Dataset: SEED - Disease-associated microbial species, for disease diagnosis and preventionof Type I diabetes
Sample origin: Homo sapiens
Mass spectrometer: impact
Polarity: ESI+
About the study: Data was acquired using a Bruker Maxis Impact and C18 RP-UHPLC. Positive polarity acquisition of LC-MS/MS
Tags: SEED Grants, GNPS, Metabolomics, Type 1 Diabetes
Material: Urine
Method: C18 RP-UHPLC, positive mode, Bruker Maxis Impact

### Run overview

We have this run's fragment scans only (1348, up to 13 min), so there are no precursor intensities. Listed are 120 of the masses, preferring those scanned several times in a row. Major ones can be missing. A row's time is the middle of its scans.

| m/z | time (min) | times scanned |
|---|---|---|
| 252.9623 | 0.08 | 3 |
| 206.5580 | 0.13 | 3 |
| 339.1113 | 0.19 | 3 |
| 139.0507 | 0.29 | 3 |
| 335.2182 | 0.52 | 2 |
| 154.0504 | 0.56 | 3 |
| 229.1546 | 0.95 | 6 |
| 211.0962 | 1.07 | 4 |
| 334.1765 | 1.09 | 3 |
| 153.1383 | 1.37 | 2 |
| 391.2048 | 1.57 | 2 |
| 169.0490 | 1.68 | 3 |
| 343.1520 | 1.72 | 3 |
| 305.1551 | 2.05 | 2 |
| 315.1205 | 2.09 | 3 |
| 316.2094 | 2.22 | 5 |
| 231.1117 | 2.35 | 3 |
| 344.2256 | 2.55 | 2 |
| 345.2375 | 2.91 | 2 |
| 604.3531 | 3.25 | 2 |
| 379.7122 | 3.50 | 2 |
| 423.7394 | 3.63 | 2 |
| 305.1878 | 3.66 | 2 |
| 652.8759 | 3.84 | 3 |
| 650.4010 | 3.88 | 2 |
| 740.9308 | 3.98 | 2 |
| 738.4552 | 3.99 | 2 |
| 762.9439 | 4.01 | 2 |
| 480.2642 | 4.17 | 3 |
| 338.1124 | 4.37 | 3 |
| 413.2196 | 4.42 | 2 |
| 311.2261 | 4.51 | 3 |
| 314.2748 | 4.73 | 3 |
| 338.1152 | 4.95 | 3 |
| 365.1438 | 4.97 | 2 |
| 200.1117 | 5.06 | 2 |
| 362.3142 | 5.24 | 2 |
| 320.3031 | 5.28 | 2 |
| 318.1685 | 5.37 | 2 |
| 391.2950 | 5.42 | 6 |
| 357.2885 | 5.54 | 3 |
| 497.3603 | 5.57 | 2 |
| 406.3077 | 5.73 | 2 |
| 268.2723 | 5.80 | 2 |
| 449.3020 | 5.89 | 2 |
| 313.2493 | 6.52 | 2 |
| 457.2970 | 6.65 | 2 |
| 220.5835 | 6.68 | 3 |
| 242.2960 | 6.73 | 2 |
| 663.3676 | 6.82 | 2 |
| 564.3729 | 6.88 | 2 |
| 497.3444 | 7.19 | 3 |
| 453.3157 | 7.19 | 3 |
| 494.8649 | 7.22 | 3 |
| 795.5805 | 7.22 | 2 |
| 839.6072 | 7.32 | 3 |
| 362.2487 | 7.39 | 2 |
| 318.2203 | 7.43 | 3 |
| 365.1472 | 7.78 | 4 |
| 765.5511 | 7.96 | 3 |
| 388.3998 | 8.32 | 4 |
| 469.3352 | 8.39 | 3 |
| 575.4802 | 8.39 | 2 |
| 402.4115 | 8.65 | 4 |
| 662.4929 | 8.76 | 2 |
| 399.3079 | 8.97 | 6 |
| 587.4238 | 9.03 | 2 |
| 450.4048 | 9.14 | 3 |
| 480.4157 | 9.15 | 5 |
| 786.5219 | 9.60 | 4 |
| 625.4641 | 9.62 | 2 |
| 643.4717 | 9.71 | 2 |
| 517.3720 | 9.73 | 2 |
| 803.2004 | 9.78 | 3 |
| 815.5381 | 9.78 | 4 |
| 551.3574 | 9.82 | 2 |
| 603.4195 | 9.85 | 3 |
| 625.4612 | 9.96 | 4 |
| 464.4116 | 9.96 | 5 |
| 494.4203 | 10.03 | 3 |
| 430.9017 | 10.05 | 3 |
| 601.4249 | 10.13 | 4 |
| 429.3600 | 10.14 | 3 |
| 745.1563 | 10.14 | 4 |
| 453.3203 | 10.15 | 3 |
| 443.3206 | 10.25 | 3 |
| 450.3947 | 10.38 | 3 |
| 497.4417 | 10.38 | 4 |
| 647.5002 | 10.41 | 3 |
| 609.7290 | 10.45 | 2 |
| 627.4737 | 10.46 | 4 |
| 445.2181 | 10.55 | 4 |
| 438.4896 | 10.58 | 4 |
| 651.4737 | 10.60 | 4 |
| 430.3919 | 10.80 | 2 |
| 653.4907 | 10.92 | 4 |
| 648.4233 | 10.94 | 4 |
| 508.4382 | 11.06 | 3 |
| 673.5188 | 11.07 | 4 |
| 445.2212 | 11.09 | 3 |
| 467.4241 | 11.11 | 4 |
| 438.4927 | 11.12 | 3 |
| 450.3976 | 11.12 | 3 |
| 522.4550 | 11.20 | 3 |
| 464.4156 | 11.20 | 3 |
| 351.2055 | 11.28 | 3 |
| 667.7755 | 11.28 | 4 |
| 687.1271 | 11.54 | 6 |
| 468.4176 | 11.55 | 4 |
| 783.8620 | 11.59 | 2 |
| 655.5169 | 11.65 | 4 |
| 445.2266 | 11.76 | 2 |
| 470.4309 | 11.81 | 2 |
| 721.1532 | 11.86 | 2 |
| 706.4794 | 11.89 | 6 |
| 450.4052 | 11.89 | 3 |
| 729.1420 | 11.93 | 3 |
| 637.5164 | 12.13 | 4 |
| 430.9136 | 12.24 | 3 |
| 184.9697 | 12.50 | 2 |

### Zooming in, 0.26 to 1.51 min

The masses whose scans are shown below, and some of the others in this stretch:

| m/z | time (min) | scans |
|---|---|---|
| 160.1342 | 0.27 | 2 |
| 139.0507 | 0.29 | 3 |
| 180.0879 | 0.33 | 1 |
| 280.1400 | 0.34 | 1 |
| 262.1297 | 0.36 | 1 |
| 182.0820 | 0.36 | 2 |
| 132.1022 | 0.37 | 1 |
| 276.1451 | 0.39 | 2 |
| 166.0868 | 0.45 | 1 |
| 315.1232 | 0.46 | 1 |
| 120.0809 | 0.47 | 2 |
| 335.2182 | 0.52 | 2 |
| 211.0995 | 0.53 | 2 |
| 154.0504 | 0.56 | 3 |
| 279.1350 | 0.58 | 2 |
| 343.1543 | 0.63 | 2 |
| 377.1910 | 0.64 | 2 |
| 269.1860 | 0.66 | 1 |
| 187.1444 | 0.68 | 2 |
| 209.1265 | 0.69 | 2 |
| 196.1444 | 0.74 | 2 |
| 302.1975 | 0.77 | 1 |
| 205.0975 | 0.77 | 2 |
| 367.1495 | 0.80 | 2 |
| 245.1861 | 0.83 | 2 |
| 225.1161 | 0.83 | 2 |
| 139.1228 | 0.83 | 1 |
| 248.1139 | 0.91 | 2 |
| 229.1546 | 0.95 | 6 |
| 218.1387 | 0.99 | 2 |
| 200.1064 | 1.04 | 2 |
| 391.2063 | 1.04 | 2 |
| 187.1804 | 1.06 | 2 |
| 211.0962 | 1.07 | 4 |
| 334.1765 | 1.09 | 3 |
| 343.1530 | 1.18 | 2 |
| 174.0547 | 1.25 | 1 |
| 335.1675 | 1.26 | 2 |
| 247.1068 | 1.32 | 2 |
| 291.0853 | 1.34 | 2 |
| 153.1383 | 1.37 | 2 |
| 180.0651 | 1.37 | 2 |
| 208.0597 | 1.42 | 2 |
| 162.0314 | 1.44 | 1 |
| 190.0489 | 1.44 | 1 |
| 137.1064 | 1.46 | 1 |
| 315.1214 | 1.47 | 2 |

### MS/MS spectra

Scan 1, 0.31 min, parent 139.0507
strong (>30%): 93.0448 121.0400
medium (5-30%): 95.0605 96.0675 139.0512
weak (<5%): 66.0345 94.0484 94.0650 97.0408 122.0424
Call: [M+H]+, C6H6N2O2, O=C(O)C=Cc1cnc[nH]1, Urocanic acid [level 2].
Peak assignments:
  121.0400 C6H5N2O+ loss of H2O
  97.0408 C4H5N2O+ loss of C2H2O
  95.0605 C5H7N2+ loss of CO2
  93.0448 C5H5N2+ loss of CH2O2
  66.0345 C4H4N+ loss of C2H3NO2

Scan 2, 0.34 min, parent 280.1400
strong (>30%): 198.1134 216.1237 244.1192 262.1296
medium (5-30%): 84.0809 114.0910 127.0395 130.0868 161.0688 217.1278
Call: C11H22NO7+; most likely C11H21NO7 as [M+H]+. No structure assigned.
Peak assignments:
  262.1296 C11H20NO6+ loss of H2O
  244.1192 C11H18NO5+ loss of 2 H2O
  216.1237 C10H18NO4+ loss of CH2O2 + H2O
  198.1134 C10H16NO3+
  130.0868 C6H12NO2+
  127.0395 C6H7O3+
  114.0910 C6H12NO+
  84.0809 C5H10N+
Possible structures for C11H21NO7 [M+H]+ (probability):
  CC(C)C(NCC(=O)C(O)C(O)C(O)CO)C(=O)O, p=0.22
  N-(1-Deoxy-1-fructosyl)valine, CC(C)C(NCC1(O)OC(CO)C(O)C1O)C(=O)O, p=0.20
  N-(1-deoxy-fructopyranos-1-yl)-valine betaine, CC(C)C(NCC1(O)OCC(O)C(O)C1O)C(=O)O, p=0.19
  CC(C)C(NC(C=O)C(O)C(O)C(O)CO)C(=O)O, p=0.08
  none of these, p=0.31

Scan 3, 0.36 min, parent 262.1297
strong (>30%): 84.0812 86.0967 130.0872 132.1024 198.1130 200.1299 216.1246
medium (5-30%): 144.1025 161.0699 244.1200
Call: Appears at about the same time as scan 2, and the two masses fit one molecule, C11H21NO7, as [M+H]+ there and [M+H-H2O]+ here. So this ion is probably C11H20NO6+.
Peak assignments:
  244.1200 C11H18NO5+ loss of H2O
  216.1246 C10H18NO4+ loss of CH2O2
  200.1299 C10H18NO3+ loss of CH2O3
  198.1130 C10H16NO3+ loss of CH2O2 + H2O
  144.1025 C7H14NO2+
  132.1024 C6H14NO2+
  130.0872 C6H12NO2+
  86.0967 C5H12N+
  84.0812 C5H10N+

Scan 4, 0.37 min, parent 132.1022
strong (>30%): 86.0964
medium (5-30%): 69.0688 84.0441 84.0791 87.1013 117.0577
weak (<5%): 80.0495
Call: [M+H]+ of C6H13NO2; a weak lead is Leucine, CC(C)CC(N)C(=O)O or something close to it. Likely class: Carboxylic acids and derivatives.
Peak assignments:
  86.0964 C5H12N+ loss of CH2O2
  84.0791 C5H10N+ loss of CH4O2
  84.0441 C4H6NO+
  69.0688 C5H9+ loss of CH5NO2

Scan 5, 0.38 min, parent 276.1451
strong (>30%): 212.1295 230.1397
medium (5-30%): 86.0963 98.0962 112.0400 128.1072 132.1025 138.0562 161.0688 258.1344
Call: The ion is C12H22NO6+. Likely class: Carboxylic acids and derivatives.
Peak assignments:
  258.1344 C12H20NO5+ loss of H2O
  230.1397 C11H20NO4+ loss of CH2O2
  212.1295 C11H18NO3+ loss of CH2O2 + H2O
  138.0562 C7H8NO2+
  132.1025 C6H14NO2+
  128.1072 C7H14NO+
  112.0400 C5H6NO2+
  98.0962 C6H12N+
  86.0963 C5H12N+
Possible structures for C12H23NO7 [M+H-H2O]+ (probability):
  CC(C)CC(NCC(=O)C(O)C(O)C(O)CO)C(=O)O, p=0.18
  CC(C)CC(NC(C=O)C(O)C(O)C(O)CO)C(=O)O, p=0.16
  none of these, p=0.66

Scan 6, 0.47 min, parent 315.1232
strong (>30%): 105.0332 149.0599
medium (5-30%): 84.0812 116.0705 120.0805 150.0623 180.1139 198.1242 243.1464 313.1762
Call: [M+H]+ of C18H18O5, probably Diethylene glycol dibenzoate, O=C(OCCOCCOC(=O)c1ccccc1)c1ccccc1.
Peak assignments:
  149.0599 C9H9O2+
  105.0332 C7H5O+ benzoyl
Possible structures for C18H18O5 [M+H]+ (probability):
  Diethylene glycol dibenzoate, O=C(OCCOCCOC(=O)c1ccccc1)c1ccccc1, p=0.79
  none of these, p=0.21

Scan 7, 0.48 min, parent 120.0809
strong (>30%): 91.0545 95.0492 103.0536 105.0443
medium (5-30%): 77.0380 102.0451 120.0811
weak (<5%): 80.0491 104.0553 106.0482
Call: The ion is C8H10N+. Possibly formed in the source.
Peak assignments:
  120.0811 C8H10N+ precursor
  103.0536 C8H7+ loss of NH3
  91.0545 C7H7+ loss of CH3N
  80.0491 C5H6N+ loss of C3H4
  77.0380 C6H5+ loss of C2H5N

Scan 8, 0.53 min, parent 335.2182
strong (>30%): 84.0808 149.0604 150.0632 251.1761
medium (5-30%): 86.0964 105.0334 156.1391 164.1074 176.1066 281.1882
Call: C15H31N2O6+; most likely C15H30N2O6 as [M+H]+. No structure assigned.
Peak assignments:
  281.1882 C15H25N2O3+ loss of 3 H2O
  251.1761 C14H23N2O2+
  176.1066 C11H14NO+
  164.1074 C10H14NO+
  156.1391 C9H18NO+
  149.0604 C9H9O2+
  105.0334 C7H5O+
  86.0964 C5H12N+
  84.0808 C5H10N+
Possible structures for C15H30N2O6 [M+H]+ (probability):
  CCCC(=O)NCCCCCNCC(=O)C(O)C(O)C(O)CO (in silico), p=0.12
  none of these, p=0.88

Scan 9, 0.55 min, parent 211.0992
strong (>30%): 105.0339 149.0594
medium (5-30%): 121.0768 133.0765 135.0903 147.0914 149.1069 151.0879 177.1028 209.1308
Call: Tentative composition C11H15O4+. A better scan would help confirm this. Much of the strong signal is not assigned to this ion.

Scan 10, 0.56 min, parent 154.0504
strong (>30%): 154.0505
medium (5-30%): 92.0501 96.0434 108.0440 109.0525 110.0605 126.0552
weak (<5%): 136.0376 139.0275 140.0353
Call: C7H8NO3+; most likely C7H7NO3 as [M+H]+. No structure assigned. Likely class: Pyridines and derivatives.
Peak assignments:
  154.0505 C7H8NO3+ precursor
  140.0353 C6H6NO3+ loss of CH2
  136.0376 C7H6NO2+ loss of H2O
  126.0552 C6H8NO2+ loss of CO
  110.0605 C6H8NO+ loss of CO2
  108.0440 C6H6NO+ loss of CH2O2
  96.0434 C5H6NO+ loss of C2H2O2
  92.0501 C6H6N+ loss of CH2O3
Possible structures for C7H7NO3 [M+H]+ (probability):
  1-Methyl-6-oxo-1,6-dihydropyridine-3-carboxylic acid, Cn1cc(C(=O)O)ccc1=O, p=0.18
  none of these, p=0.82

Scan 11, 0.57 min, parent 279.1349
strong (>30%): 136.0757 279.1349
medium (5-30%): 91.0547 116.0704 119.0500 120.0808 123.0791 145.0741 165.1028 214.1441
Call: C14H19N2O4+; most likely C14H18N2O4 as [M+H]+. No structure assigned.
Peak assignments:
  279.1349 C14H19N2O4+ precursor
  165.1028 C9H13N2O+
  136.0757 C8H10NO+
  123.0791 C8H11O+
  120.0808 C8H10N+
  119.0500 C8H7O+
  116.0704 C5H10NO2+
  91.0547 C7H7+

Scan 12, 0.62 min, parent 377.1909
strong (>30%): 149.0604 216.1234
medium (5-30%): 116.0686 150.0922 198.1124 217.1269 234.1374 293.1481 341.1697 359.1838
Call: C16H29N2O8+; most likely C16H28N2O8 as [M+H]+. No structure assigned. Likely class: Carboxylic acids and derivatives.
Peak assignments:
  359.1838 C16H27N2O7+ loss of H2O
  341.1697 C16H25N2O6+ loss of 2 H2O
  293.1481 C15H21N2O4+
  216.1234 C10H18NO4+
  198.1124 C10H16NO3+
  150.0922 C9H12NO+
  149.0604 C9H9O2+
Possible structures for C16H28N2O8 [M+H]+ (probability):
  CC(C)C(NCC(=O)C(O)C(O)C(O)CO)C(=O)N1CCCC1C(=O)O (in silico), p=0.14
  none of these, p=0.86

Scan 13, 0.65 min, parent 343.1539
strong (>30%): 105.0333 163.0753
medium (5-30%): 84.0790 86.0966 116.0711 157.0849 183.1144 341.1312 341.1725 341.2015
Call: Low-mass fragments fit 116.0711 C5H10NO2+, 86.0966 C5H12N+, 84.0790 C5H10N+. Tentative formulas, best first: C15H23N2O7+, score 0.10.

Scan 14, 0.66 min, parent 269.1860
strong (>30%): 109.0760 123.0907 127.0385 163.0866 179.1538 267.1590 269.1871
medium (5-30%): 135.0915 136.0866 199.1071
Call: No annotation.

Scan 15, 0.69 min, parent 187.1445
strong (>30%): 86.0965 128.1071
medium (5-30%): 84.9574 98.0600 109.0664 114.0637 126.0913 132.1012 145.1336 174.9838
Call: C9H19N2O2+; most likely C9H18N2O2 as [M+H]+. No structure assigned.
Peak assignments:
  145.1336 C7H17N2O+ loss of C2H2O
  132.1012 C6H14NO2+ loss of C3H5N
  128.1071 C7H14NO+ loss of C2H5NO
  126.0913 C7H12NO+ loss of C2H7NO
  109.0664 C7H9O+
  98.0600 C5H8NO+ loss of C4H11NO
  86.0965 C5H12N+

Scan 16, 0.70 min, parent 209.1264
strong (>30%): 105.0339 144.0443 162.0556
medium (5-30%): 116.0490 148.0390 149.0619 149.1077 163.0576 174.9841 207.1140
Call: Appears at about the same time as scan 15, and together they fit one molecule, C9H18N2O2, as [M+H]+ there and [M+Na]+ here. That would make the ion C9H18N2NaO2+.

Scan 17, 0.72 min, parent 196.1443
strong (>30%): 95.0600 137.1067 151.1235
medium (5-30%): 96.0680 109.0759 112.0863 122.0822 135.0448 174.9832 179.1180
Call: C10H18N3O+; most likely C10H17N3O as [M+H]+. No structure assigned.
Peak assignments:
  179.1180 C10H15N2O+ loss of NH3
  151.1235 C9H15N2+ loss of CH3NO
  137.1067 C8H13N2+ loss of C2H5NO
  112.0863 C5H10N3+ loss of C5H8O
  109.0759 C6H9N2+ loss of C4H9NO
  95.0600 C5H7N2+

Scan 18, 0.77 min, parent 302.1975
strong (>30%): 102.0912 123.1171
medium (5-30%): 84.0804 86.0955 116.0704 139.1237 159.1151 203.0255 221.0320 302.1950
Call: Tentative composition C15H28NO5+.
Peak assignments:
  159.1151 C12H15+
  123.1171 C9H15+
  116.0704 C5H10NO2+
  102.0912 C5H12NO+
  86.0955 C5H12N+
  84.0804 C5H10N+
Possible structures for C15H27NO5 [M+H]+ (probability):
  CCON1C(C)(C)CC(OC(=O)CCC(=O)O)CC1(C)C, p=0.19
  CC1(C)CC(OC(=O)CCC(=O)O)CC(C)(C)N1CCO, p=0.11
  CC(CC=O)CN(C(=O)OC(C)(C)C)C(=O)OC(C)(C)C, p=0.04
  none of these, p=0.66

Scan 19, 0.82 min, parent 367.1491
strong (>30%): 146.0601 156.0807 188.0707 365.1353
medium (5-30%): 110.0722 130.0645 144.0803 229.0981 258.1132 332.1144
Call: Tentatively 1-beta-D-Glucopyranosyl-L-tryptophan, NC(Cc1cn(C2OC(CO)C(O)C(O)C2O)c2ccccc12)C(=O)O (C17H22N2O7, [M+H]+).
Peak assignments:
  332.1144 C17H18NO6+ loss of H2O + NH3
  258.1132 C15H16NO3+
  229.0981 C13H13N2O2+
  188.0707 C11H10NO2+
  156.0807 C11H10N+
  146.0601 C9H8NO+
  144.0803 C10H10N+
  130.0645 C9H8N+
Possible structures for C17H22N2O7 [M+H]+ (probability):
  1-beta-D-Glucopyranosyl-L-tryptophan, NC(Cc1cn(C2OC(CO)C(O)C(O)C2O)c2ccccc12)C(=O)O, p=0.68
  Tryptophan 2-C-mannoside, NC(Cc1c(C2OC(CO)C(O)C(O)C2O)[nH]c2ccccc12)C(=O)O, p=0.09
  none of these, p=0.23

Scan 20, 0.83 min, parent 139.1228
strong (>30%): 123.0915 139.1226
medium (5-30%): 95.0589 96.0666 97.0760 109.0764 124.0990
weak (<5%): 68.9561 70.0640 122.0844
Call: C8H15N2+; most likely C8H14N2 as [M+H]+. No structure assigned.
Peak assignments:
  139.1226 C8H15N2+ precursor
  123.0915 C7H11N2+ loss of CH4
  109.0764 C6H9N2+ loss of C2H6
  97.0760 C5H9N2+ loss of C3H6
  95.0589 C5H7N2+ loss of C3H8

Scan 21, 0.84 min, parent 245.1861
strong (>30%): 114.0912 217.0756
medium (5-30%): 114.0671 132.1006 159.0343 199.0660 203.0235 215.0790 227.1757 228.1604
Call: C12H25N2O3+; most likely C12H24N2O3 as [M+H]+. No structure assigned.
Peak assignments:
  228.1604 C12H22NO3+ loss of NH3
  227.1757 C12H23N2O2+ loss of H2O
  132.1006 C6H14NO2+
  114.0912 C6H12NO+
Possible structures for C12H24N2O3 [M+H]+ (probability):
  N-(6-aminohexanoyl)-6-aminohexanoic acid, NCCCCCC(=O)NCCCCCC(=O)O, p=0.28
  2-(6-aminohexanoylamino)-4-methylpentanoic acid, CC(C)CC(NC(=O)CCCCCN)C(=O)O, p=0.09
  none of these, p=0.63

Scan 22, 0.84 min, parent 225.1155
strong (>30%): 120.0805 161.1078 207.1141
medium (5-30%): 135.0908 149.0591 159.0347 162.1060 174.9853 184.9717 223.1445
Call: No annotation.

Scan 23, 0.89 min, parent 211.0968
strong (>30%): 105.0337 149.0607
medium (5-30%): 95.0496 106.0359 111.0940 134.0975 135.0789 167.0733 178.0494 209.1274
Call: C11H15O4+; most likely C11H14O4 as [M+H]+. No structure assigned. Likely class: Benzene and substituted derivatives.
Peak assignments:
  149.0607 C9H9O2+ loss of C2H6O2
  135.0789 C9H11O+ loss of C2H4O3
  105.0337 C7H5O+
  95.0496 C6H7O+
Possible structures for C11H14O4 [M+H]+ (probability):
  2-(2-Hydroxyethoxy)ethyl benzoate, O=C(OCCOCCO)c1ccccc1, p=0.32
  2-(methoxymethoxy)ethyl benzoate, COCOCCOC(=O)c1ccccc1, p=0.28
  (2-hydroxy-3-methoxypropyl) benzoate, COCC(O)COC(=O)c1ccccc1, p=0.03
  none of these, p=0.37

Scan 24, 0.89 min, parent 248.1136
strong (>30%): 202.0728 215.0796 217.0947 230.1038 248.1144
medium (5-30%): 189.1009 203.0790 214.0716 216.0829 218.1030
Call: Tentative composition C11H14N5O2+. A better scan would help confirm this.
Peak assignments:
  248.1144 C11H14N5O2+ precursor
  230.1038 C11H12N5O+ loss of H2O
  218.1030 C10H12N5O+ loss of CH2O
  214.0716 C10H8N5O+
  202.0728 C9H8N5O+ loss of C2H6O
Possible structures for C11H13N5O2 [M+H]+ (probability):
  CC(CO)c1cn2c3nc[nH]c3c(=O)n(C)c2n1 (in silico), p=0.11
  none of these, p=0.89

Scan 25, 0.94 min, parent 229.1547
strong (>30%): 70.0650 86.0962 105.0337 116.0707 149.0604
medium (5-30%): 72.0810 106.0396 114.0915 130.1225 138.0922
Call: C11H21N2O3+; most likely C11H20N2O3 as [M+H]+. No structure assigned.
Peak assignments:
  138.0922 C8H12NO+ loss of C3H9NO2
  130.1225 C7H16NO+ loss of C4H5NO2
  116.0707 C5H10NO2+
  114.0915 C6H12NO+
  105.0337 C7H5O+
  86.0962 C5H12N+
  72.0810 C4H10N+
  70.0650 C4H8N+
Possible structures for C11H20N2O3 [M+H]+ (probability):
  Leucylproline, CC(C)CC(N)C(=O)N1CCCC1C(=O)O, p=0.21
  H-Ile-Pro-OH, CCC(C)C(N)C(=O)N1CCCC1C(=O)O, p=0.13
  none of these, p=0.66

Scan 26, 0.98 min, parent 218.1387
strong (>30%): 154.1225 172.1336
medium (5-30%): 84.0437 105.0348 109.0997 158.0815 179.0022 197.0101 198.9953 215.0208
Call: The ion is C10H20NO4+.
Peak assignments:
  172.1336 C9H18NO2+ loss of CH2O2
  158.0815 C7H12NO3+ loss of C3H8O
  154.1225 C9H16NO+ loss of CH2O2 + H2O
  109.0997 C8H13+
  105.0348 C7H5O+
  84.0437 C4H6NO+

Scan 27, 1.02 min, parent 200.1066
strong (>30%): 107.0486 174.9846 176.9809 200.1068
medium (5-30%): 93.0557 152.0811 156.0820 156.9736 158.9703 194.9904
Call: C13H14NO+; most likely C13H13NO as [M+H]+. No structure assigned.

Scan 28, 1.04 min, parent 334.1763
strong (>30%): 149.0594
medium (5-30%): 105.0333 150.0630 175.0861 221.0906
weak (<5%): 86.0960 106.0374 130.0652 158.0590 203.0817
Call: Tentative formulas, best first: C17H24N3O4+, score 0.27.

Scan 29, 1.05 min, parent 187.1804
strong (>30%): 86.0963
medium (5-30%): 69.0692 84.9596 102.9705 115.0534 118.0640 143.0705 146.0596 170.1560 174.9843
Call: C10H23N2O+; most likely C10H22N2O as [M+H]+. No structure assigned.
Peak assignments:
  86.0963 C5H12N+
  69.0692 C5H9+

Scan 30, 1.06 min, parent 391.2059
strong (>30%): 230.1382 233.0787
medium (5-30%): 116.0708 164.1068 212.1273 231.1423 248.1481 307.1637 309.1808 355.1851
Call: C17H31N2O8+; most likely C17H30N2O8 as [M+H]+. No structure assigned.
Peak assignments:
  355.1851 C17H27N2O6+ loss of 2 H2O
  309.1808 C16H25N2O4+
  307.1637 C16H23N2O4+
  248.1481 C11H22NO5+
  233.0787 C8H13N2O6+
  230.1382 C11H20NO4+
  212.1273 C11H18NO3+
  164.1068 C10H14NO+
  116.0708 C5H10NO2+
Possible structures for C17H30N2O8 [M+H]+ (probability):
  CC(C)CC(NCC(=O)C(O)C(O)C(O)CO)C(=O)N1CCCC1C(=O)O (in silico), p=0.17
  CCC(C)C(NCC(=O)C(O)C(O)C(O)CO)C(=O)N1CCCC1C(=O)O (in silico), p=0.03
  none of these, p=0.80

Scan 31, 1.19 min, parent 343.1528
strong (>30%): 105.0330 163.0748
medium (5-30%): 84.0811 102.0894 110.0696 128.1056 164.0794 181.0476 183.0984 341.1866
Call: [M+H]+ of C20H22O5; a weak lead is Di(propylene glycol) dibenzoate, CC(COCC(C)OC(=O)c1ccccc1)OC(=O)c1ccccc1 or something close to it.
Peak assignments:
  181.0476 C9H9O4+
  163.0748 C10H11O2+
  105.0330 C7H5O+
Possible structures for C20H22O5 [M+H]+ (probability):
  Di(propylene glycol) dibenzoate, CC(COCC(C)OC(=O)c1ccccc1)OC(=O)c1ccccc1, p=0.42
  2-(2-benzoyloxypropoxy)propyl benzoate, CC(COC(=O)c1ccccc1)OCC(C)OC(=O)c1ccccc1, p=0.25
  3-(3-benzoyloxypropoxy)propyl benzoate, O=C(OCCCOCCCOC(=O)c1ccccc1)c1ccccc1, p=0.10
  3-(2-benzoyloxypropoxy)propyl benzoate, CC(COCCCOC(=O)c1ccccc1)OC(=O)c1ccccc1, p=0.04
  none of these, p=0.19

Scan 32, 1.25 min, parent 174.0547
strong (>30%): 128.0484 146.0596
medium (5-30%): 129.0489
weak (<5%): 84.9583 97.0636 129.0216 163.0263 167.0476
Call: The ion is C10H8NO2+. Likely class: Indoles and derivatives.
Peak assignments:
  146.0596 C9H8NO+ loss of CO
  128.0484 C9H6N+ loss of CH2O2

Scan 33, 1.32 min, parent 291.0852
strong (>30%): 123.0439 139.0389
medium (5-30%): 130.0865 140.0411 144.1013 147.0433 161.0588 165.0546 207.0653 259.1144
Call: [M+H]+ of C15H14O6, probably epicatechin, Oc1cc(O)c2c(c1)OC(c1ccc(O)c(O)c1)C(O)C2. Likely class: Flavonoids.
Peak assignments:
  207.0653 C11H11O4+ loss of C4H4O2
  165.0546 C9H9O3+
  161.0588 C10H9O2+
  147.0433 C9H7O2+
  139.0389 C7H7O3+
  123.0439 C7H7O2+
Possible structures for C15H14O6 [M+H]+ (probability):
  epicatechin, Oc1cc(O)c2c(c1)OC(c1ccc(O)c(O)c1)C(O)C2, p=0.79
  none of these, p=0.21

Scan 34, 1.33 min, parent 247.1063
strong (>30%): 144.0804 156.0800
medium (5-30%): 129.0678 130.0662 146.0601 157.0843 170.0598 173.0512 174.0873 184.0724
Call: Tentative composition C13H15N2O3+.
Peak assignments:
  170.0598 C11H8NO+ loss of C2H7NO2
  156.0800 C11H10N+ loss of C2H5NO3
  146.0601 C9H8NO+
  144.0804 C10H10N+
  130.0662 C9H8N+

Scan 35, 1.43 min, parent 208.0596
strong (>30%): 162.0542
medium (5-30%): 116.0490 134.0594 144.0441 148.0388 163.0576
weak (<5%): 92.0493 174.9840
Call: C10H10NO4+; most likely C10H9NO4 as [M+H]+. No structure assigned.
Peak assignments:
  162.0542 C9H8NO2+ loss of CH2O2
  148.0388 C8H6NO2+ loss of C2H4O2
  144.0441 C9H6NO+ loss of CH2O2 + H2O
  134.0594 C8H8NO+ loss of C2H2O3
  116.0490 C8H6N+ loss of C2H4O4
Possible structures for C10H9NO4 [M+H]+ (probability):
  2-(7-hydroxy-2-oxo-1,3-dihydroindol-3-yl)acetic acid, O=C(O)CC1C(=O)Nc2c(O)cccc21, p=0.14
  2-(6-hydroxy-2-oxo-1,3-dihydroindol-3-yl)acetic acid, O=C(O)CC1C(=O)Nc2cc(O)ccc21, p=0.05
  2-(5-hydroxy-2-oxo-1,3-dihydroindol-3-yl)acetic acid, O=C(O)CC1C(=O)Nc2ccc(O)cc21 (in silico), p=0.03
  none of these, p=0.78

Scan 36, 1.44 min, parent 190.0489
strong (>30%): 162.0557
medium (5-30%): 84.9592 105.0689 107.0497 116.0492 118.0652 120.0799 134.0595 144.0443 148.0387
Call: Appears at about the same time as scan 35, and together they fit one molecule, C10H9NO4, as [M+H]+ there and [M+H-H2O]+ here. So this ion is probably C10H8NO3+.
Peak assignments:
  162.0557 C9H8NO2+ loss of CO
  148.0387 C8H6NO2+ loss of C2H2O
  144.0443 C9H6NO+ loss of CH2O2
  134.0595 C8H8NO+ loss of C2O2
  118.0652 C8H8N+ loss of C2O3
  116.0492 C8H6N+ loss of C2H2O3
  107.0497 C7H7O+ loss of C3HNO2

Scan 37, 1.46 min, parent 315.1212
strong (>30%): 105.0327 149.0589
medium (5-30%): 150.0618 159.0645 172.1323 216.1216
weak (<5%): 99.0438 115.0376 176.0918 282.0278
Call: [M+H]+ of C18H18O5, probably Diethylene glycol dibenzoate, O=C(OCCOCCOC(=O)c1ccccc1)c1ccccc1. A better scan would help confirm this.
Peak assignments:
  159.0645 C7H11O4+
  149.0589 C9H9O2+
  115.0376 C5H7O3+
  105.0327 C7H5O+ benzoyl
  99.0438 C5H7O2+
Possible structures for C18H18O5 [M+H]+ (probability):
  Diethylene glycol dibenzoate, O=C(OCCOCCOC(=O)c1ccccc1)c1ccccc1, p=0.87
  none of these, p=0.13

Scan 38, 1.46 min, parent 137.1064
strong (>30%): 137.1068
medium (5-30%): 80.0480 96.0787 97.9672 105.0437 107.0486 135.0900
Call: Tentative composition C8H13N2+.

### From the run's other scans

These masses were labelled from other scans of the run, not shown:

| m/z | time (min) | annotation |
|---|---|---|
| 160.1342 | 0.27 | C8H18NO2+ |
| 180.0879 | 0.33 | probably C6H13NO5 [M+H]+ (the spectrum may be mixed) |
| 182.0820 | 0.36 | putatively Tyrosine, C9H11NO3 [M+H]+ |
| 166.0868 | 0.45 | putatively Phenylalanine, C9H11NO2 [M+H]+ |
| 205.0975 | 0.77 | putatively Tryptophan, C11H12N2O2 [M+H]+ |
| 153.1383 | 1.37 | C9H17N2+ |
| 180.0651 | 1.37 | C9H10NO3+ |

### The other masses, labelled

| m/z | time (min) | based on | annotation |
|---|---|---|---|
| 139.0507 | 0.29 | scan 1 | putatively Urocanic acid, C6H6N2O2 [M+H]+ |
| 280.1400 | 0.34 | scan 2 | probably C11H21NO7 [M+H]+ |
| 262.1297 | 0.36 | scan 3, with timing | probably [M+H-H2O]+ of the molecule that gives 280.1400 (C11H21NO7) |
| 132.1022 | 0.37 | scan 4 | tentatively Leucine or an isomer, C6H13NO2 [M+H]+ |
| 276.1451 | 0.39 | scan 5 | C12H22NO6+ |
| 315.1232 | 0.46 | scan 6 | likely Diethylene glycol dibenzoate, C18H18O5 [M+H]+, usually a lab contaminant |
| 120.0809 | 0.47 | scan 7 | C8H10N+ |
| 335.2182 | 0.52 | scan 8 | probably C15H30N2O6 [M+H]+ |
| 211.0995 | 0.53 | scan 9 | tentatively C11H15O4+ (the spectrum may be mixed) |
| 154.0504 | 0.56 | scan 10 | probably C7H7NO3 [M+H]+ |
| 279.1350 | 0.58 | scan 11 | probably C14H18N2O4 [M+H]+ |
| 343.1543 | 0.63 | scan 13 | unknown |
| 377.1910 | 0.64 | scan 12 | probably C16H28N2O8 [M+H]+ |
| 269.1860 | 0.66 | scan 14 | unknown |
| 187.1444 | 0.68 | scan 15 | probably C9H18N2O2 [M+H]+ |
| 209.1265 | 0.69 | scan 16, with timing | probably [M+Na]+ of the molecule that gives 187.1444 (C9H18N2O2) |
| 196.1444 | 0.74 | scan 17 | probably C10H17N3O [M+H]+ |
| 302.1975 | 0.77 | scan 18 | tentatively C15H28NO5+ |
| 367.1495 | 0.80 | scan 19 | tentatively 1-beta-D-Glucopyranosyl-L-tryptophan, C17H22N2O7 [M+H]+ |
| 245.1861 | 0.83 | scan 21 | probably C12H24N2O3 [M+H]+ |
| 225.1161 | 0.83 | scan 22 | unknown |
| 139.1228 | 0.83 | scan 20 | probably C8H14N2 [M+H]+ |
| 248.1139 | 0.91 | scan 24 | tentatively C11H14N5O2+ |
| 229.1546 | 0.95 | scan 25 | probably C11H20N2O3 [M+H]+ |
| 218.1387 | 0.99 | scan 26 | C10H20NO4+ |
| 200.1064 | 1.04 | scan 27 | probably C13H13NO [M+H]+ |
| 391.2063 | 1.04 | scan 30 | probably C17H30N2O8 [M+H]+ |
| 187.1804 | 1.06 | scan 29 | probably C10H22N2O [M+H]+ |
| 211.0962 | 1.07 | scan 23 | probably C11H14O4 [M+H]+ |
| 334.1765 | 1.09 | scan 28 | unknown |
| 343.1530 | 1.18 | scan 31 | tentatively Di(propylene glycol) dibenzoate or an isomer, C20H22O5 [M+H]+, usually a lab contaminant |
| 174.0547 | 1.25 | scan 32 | C10H8NO2+ |
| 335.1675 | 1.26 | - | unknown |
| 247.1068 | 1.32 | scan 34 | tentatively C13H15N2O3+ |
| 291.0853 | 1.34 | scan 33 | likely epicatechin, C15H14O6 [M+H]+ |
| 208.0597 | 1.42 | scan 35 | probably C10H9NO4 [M+H]+ |
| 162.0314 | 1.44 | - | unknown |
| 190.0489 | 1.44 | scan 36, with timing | probably [M+H-H2O]+ of the molecule that gives 208.0597 (C10H9NO4) |
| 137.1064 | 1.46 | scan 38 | tentatively C8H13N2+ |
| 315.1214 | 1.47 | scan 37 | likely Diethylene glycol dibenzoate, C18H18O5 [M+H]+, usually a lab contaminant |

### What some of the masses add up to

- At 0.34 min, 2 masses probably come from one molecule, C11H21NO7: 280.1400 [M+H]+ and 262.1297 [M+H-H2O]+.
- At 0.68 min, 2 masses probably come from one molecule, C9H18N2O2: 187.1444 [M+H]+ and 209.1265 [M+Na]+.
- At 1.42 min, 2 masses probably come from one molecule, C10H9NO4: 208.0597 [M+H]+ and 190.0489 [M+H-H2O]+.